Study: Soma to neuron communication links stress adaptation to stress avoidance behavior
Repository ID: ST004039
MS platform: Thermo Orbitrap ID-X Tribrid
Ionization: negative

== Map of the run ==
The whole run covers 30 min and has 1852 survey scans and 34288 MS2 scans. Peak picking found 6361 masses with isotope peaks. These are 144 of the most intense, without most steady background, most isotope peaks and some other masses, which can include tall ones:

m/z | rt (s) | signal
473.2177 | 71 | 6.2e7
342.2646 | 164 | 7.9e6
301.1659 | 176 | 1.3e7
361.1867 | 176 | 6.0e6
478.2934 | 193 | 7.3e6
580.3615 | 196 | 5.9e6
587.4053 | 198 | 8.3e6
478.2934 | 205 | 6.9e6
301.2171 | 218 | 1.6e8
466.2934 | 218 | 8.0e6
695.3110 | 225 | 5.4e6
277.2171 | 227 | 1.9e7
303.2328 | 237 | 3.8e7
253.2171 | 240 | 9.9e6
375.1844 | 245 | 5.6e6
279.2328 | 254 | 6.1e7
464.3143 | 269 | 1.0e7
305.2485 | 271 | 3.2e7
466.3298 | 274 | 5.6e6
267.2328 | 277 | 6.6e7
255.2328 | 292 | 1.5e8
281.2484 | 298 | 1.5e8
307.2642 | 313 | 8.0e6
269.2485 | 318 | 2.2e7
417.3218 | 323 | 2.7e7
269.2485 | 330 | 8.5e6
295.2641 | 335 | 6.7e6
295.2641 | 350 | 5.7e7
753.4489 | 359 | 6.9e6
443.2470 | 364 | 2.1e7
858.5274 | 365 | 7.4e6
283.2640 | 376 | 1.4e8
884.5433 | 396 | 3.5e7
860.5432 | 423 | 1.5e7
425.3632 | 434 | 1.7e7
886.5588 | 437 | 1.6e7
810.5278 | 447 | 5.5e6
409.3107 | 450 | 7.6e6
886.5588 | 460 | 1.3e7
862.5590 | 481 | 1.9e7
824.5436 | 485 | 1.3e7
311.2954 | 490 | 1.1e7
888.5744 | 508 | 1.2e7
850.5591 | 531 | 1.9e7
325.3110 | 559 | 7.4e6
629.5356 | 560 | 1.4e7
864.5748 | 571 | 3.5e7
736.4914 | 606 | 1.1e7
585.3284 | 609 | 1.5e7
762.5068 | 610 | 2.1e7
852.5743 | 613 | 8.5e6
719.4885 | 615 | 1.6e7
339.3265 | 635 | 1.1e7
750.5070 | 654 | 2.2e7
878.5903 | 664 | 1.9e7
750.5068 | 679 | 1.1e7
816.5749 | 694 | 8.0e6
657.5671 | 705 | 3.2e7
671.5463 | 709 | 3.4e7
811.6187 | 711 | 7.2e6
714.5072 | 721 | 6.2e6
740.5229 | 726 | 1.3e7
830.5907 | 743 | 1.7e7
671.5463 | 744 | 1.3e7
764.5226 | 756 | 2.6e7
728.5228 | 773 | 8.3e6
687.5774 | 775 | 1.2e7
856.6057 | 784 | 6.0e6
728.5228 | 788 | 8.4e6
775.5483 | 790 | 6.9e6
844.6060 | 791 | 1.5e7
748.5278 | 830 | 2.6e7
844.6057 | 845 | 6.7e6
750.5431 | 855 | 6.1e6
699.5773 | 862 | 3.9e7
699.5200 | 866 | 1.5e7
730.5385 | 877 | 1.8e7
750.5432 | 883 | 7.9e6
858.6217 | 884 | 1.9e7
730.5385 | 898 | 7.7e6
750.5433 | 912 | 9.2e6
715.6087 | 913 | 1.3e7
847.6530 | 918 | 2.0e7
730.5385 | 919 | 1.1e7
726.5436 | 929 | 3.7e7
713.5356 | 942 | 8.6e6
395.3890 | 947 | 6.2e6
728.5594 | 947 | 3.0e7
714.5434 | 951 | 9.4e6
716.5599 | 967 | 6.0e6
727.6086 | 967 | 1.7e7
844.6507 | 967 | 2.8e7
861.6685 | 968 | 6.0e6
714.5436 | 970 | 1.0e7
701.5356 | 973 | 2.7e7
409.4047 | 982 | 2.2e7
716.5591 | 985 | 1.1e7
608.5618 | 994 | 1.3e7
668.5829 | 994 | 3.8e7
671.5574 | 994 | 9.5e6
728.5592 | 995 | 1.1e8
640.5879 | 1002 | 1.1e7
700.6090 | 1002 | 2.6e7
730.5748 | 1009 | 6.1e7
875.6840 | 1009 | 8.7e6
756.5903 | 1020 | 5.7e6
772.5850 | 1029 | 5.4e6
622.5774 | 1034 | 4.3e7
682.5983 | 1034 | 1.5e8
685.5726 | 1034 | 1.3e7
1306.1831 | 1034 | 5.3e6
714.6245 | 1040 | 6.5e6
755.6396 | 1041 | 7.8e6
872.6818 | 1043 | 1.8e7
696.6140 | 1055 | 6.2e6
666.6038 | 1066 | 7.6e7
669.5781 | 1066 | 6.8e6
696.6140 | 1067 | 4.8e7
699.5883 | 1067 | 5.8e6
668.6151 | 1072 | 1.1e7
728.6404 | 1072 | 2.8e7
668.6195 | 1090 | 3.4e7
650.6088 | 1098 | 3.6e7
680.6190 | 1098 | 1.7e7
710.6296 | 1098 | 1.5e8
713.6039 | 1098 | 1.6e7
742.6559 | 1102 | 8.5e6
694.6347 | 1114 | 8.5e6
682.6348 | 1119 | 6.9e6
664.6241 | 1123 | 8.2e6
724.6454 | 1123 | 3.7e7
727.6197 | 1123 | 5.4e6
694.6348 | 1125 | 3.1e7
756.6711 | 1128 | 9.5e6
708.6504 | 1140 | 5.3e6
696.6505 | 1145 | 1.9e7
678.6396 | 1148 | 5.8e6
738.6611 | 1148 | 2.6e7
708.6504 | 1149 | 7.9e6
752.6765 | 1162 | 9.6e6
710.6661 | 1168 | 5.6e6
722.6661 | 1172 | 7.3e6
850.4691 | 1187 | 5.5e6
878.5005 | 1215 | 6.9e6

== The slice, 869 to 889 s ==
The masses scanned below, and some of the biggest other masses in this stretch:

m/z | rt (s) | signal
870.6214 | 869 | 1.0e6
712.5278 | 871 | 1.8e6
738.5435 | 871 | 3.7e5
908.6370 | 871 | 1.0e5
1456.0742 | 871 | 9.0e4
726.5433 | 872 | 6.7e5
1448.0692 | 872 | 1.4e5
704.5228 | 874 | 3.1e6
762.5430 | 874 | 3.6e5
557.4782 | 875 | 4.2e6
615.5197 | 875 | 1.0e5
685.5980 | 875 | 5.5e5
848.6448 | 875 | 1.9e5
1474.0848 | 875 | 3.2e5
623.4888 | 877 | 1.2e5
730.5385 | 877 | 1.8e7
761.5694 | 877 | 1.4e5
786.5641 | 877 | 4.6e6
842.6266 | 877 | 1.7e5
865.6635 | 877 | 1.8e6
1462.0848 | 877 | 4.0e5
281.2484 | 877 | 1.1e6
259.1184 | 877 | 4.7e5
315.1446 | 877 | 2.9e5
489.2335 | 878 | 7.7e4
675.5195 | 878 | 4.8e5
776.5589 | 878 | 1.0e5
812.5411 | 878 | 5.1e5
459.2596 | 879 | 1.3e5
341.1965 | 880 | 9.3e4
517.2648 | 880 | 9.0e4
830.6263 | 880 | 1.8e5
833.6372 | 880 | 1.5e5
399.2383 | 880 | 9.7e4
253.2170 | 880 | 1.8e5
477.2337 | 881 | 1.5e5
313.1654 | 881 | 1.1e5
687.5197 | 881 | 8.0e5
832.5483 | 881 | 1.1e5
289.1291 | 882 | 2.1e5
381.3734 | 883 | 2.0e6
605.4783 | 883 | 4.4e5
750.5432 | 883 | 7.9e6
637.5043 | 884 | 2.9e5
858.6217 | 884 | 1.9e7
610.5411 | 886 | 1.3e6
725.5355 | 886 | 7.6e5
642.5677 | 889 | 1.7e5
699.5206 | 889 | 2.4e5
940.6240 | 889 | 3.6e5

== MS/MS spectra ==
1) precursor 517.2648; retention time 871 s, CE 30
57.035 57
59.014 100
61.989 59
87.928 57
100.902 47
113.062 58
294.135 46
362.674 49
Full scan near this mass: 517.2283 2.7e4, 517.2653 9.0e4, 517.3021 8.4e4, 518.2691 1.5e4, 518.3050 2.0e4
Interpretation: Best ion formula, uncertain: C25H41O11-. Another ion of the same compound would help confirm this. Some main peaks are unassigned, so the spectrum may be mixed. The spectrum may be mixed.

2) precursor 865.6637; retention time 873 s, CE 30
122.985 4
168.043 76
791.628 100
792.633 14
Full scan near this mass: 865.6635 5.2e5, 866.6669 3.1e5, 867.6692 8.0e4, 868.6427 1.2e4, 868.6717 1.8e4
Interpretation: A weak lead: SM 39:0;O4, C44H91N2O8P, [M+CH3COO]-. Confidence 0.75.
Annotated peaks: 168.043 C4H11NO4P-; 791.628 C43H88N2O8P- loss of C3H6O2

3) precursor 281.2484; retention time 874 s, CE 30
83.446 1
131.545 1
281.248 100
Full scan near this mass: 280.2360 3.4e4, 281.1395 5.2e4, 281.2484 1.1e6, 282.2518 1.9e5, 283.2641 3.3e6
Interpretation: Best ion formula, uncertain: C18H33O2-. This scan alone may not settle the call.

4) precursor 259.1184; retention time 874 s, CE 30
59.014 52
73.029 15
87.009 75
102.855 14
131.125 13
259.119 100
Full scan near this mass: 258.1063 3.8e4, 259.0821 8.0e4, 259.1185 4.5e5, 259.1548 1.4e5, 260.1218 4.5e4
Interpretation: Best ion formula, uncertain: C12H19O6-. Confidence 0.89.
Candidates for C12H20O6 [M-H]-, with the chance of each: 8-[(2S,4S)-2,4-dihydroxy-3-oxooxolan-2-yl]octanoic acid, O=C(O)CCCCCCCC1(O)OCC(O)C1=O (0.17); CC(=O)OCC1CC2OC(C)(C)OC2C(O)C1O (0.03); other (0.80)
Annotated peaks: 59.014 C2H3O2-; 73.029 C3H5O2-; 87.009 C3H3O3-; 259.119 precursor

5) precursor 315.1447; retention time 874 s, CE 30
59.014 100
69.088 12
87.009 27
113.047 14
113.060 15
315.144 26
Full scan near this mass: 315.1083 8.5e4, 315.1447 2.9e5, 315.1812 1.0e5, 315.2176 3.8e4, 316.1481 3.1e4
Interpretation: Best ion formula, uncertain: C15H23O7-. This scan alone may not settle the call. Confidence 0.90.
Annotated peaks: 59.014 C2H3O2-; 87.009 C3H3O3-; 113.060 C6H9O2-; 315.144 precursor

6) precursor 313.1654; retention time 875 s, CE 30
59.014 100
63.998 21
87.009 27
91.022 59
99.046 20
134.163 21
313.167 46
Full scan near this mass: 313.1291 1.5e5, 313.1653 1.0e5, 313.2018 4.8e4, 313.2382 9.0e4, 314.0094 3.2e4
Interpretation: Best ion formula, uncertain: C16H25O6-. This scan alone may not settle the call. Confidence 0.84. The spectrum may be mixed.
Annotated peaks: 59.014 C2H3O2-; 87.009 C3H3O3-; 99.046 C5H7O2-; 313.167 precursor

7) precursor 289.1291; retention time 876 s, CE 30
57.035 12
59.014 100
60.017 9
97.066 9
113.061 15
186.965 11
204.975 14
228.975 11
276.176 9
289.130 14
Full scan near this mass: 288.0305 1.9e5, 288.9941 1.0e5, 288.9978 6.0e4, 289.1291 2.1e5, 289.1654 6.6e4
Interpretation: Best ion formula, uncertain: C13H21O7-. Confidence 0.80. The spectrum may be mixed.
Annotated peaks: 57.035 C3H5O-; 59.014 C2H3O2-; 97.066 C6H9O-; 113.061 C6H9O2-; 289.130 precursor

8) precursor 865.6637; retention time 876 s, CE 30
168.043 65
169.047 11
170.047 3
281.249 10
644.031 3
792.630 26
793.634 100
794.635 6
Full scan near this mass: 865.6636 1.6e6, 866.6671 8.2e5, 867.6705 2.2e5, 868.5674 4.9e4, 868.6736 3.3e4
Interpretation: A weak lead: SM 39:0;O4, C44H91N2O8P, [M+CH3COO]-. This scan alone may not settle the call. Confidence 0.70.
Annotated peaks: 168.043 C4H11NO4P-; 281.249 C18H33O2-; 793.634 C44H90O9P- loss of C2H4N2O

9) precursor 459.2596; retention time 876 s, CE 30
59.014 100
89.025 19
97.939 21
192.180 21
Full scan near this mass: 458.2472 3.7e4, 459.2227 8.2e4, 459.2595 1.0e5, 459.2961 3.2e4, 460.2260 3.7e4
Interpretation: Composition C23H39O9-; not identified further. This scan alone may not settle the call. Confidence 0.91. The spectrum may be mixed.
Annotated peaks: 59.014 C2H3O2-; 89.025 C3H5O3-

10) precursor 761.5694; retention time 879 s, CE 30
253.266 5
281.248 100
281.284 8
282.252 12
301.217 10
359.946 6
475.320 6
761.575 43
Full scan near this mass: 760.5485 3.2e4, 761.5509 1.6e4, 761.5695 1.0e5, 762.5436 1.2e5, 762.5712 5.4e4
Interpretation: Best ion formula, uncertain: C42H82O9P-.
Annotated peaks: 281.248 C18H33O2-; 281.284 C19H37O-; 301.217 C20H29O2-; 475.320 C25H48O6P-; 761.575 precursor

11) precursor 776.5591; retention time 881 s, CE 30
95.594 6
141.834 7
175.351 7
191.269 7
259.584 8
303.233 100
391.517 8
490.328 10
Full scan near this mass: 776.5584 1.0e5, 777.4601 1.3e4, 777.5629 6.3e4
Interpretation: Probably PE O-40:6, C45H80NO7P, as [M-H]-. Confidence 0.72.
Annotated peaks: 303.233 C20H31O2-

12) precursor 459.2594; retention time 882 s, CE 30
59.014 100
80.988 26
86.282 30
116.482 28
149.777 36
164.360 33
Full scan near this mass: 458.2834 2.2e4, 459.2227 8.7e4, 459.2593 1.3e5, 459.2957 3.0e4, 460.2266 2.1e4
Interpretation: Composition C23H39O9-; not identified further. This scan alone may not settle the call. Some main peaks are unassigned, so the spectrum may be mixed.

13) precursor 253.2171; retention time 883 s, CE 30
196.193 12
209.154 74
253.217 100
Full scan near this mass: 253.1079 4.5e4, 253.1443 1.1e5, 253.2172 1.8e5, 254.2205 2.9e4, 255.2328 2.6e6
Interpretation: Ion C16H29O2-, likely [M-H]- of C16H30O2; structure open. This scan alone may not settle the call. Confidence 0.70. The spectrum may be mixed.
Annotated peaks: 209.154 C13H21O2- loss of C3H8; 253.217 precursor

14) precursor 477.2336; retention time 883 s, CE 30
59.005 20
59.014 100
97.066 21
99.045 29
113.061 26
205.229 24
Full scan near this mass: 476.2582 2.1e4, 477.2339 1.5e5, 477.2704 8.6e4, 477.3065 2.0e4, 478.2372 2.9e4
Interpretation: Best ion formula, uncertain: C22H37O11-. Confidence 0.62.
Annotated peaks: 59.014 C2H3O2-; 97.066 C6H9O-; 99.045 C5H7O2-; 113.061 C6H9O2-

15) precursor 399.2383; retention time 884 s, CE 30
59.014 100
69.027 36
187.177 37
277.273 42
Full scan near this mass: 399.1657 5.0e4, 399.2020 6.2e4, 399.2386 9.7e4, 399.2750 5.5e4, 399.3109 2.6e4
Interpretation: Best ion formula, uncertain: C21H35O7-. Some main peaks are unassigned, so the spectrum may be mixed. The spectrum may be mixed.

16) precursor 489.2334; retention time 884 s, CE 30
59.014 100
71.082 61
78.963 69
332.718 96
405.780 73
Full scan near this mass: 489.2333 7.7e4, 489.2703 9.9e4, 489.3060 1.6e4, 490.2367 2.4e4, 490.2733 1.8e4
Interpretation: Best ion formula, uncertain: C23H37O11-. This scan alone may not settle the call. Some main peaks are unassigned, so the spectrum may be mixed. The spectrum may be mixed.

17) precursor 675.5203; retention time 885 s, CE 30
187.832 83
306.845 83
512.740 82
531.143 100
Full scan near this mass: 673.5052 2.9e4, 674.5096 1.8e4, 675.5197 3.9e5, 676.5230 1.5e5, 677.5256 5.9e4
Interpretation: Reads as inorganic or metal-containing ion. Confidence 0.65.

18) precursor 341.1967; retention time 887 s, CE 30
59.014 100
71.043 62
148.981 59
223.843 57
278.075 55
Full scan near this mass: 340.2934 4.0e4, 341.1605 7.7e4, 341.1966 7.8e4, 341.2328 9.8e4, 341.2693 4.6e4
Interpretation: Best ion formula, uncertain: C18H29O6-. This scan alone may not settle the call. The spectrum may be mixed.

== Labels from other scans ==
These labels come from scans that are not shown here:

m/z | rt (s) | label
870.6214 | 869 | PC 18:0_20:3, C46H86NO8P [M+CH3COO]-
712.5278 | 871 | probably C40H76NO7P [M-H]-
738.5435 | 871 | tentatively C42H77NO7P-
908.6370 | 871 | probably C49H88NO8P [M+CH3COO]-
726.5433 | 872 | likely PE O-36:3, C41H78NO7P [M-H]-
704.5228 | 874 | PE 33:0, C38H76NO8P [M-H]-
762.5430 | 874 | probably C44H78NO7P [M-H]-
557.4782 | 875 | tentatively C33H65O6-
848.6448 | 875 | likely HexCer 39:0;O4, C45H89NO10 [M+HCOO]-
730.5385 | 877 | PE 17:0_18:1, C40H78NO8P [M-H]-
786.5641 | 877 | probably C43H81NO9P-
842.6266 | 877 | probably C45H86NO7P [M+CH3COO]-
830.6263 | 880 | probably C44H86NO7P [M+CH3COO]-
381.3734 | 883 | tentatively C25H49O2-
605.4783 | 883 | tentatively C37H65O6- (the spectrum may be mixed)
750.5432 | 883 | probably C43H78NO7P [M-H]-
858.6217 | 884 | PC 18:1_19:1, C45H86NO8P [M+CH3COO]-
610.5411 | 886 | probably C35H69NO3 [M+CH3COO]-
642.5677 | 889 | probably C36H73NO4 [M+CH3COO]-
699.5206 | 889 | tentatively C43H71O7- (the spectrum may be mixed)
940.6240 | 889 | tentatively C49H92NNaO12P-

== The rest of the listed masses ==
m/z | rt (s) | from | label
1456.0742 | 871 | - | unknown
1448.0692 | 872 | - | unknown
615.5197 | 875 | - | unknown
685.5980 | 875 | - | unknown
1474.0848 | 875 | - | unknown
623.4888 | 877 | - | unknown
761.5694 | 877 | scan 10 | tentatively C42H82O9P-
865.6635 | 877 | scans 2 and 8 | tentatively SM 39:0;O4, C44H91N2O8P [M+CH3COO]-
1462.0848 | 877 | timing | probably [2M-H]- of the molecule that gives 730.5385 (PE 17:0_18:1)
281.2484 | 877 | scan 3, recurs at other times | tentatively C18H33O2- (perhaps background, or a peak's tail)
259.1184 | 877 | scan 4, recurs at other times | tentatively C12H19O6- (perhaps background, or a peak's tail)
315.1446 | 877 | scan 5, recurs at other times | tentatively C15H23O7- (perhaps background, or a peak's tail)
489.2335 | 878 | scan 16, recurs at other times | tentatively C23H37O11- (the spectrum may be mixed) (perhaps background, or a peak's tail)
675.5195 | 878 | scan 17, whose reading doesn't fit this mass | unknown
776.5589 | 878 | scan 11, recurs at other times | likely PE O-40:6, C45H80NO7P [M-H]- (perhaps background, or a peak's tail)
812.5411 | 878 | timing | probably [M-H+CH3COONa]- of the molecule that gives 730.5385 (PE 17:0_18:1)
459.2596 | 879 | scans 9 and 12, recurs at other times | probably C23H39O9- (the spectrum may be mixed) (perhaps background, or a peak's tail)
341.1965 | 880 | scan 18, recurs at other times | tentatively C18H29O6- (the spectrum may be mixed) (perhaps background, or a peak's tail)
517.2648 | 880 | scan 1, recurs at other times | tentatively C25H41O11- (the spectrum may be mixed) (perhaps background, or a peak's tail)
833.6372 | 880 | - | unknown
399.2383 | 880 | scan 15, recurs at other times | tentatively C21H35O7- (the spectrum may be mixed) (perhaps background, or a peak's tail)
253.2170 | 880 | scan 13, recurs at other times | probably C16H30O2 [M-H]- (the spectrum may be mixed) (perhaps background, or a peak's tail)
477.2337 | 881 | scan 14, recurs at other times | tentatively C22H37O11- (perhaps background, or a peak's tail)
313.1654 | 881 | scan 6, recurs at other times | tentatively C16H25O6- (the spectrum may be mixed) (perhaps background, or a peak's tail)
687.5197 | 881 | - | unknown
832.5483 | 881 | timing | probably [M-H+CH3COONa]- of the molecule that gives 750.5432 (C43H78NO7P)
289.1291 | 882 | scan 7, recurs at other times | tentatively C13H21O7- (the spectrum may be mixed) (perhaps background, or a peak's tail)
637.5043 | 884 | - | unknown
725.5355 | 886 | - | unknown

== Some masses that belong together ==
- At 877 s, 3 masses probably come from one molecule, PE 17:0_18:1 (C40H78NO8P): 730.5385 [M-H]-, 812.5411 [M-H+CH3COONa]- and 1462.0848 [2M-H]-.
- At 883 s, 2 masses probably come from one molecule, C43H78NO7P: 750.5432 [M-H]- and 832.5483 [M-H+CH3COONa]-.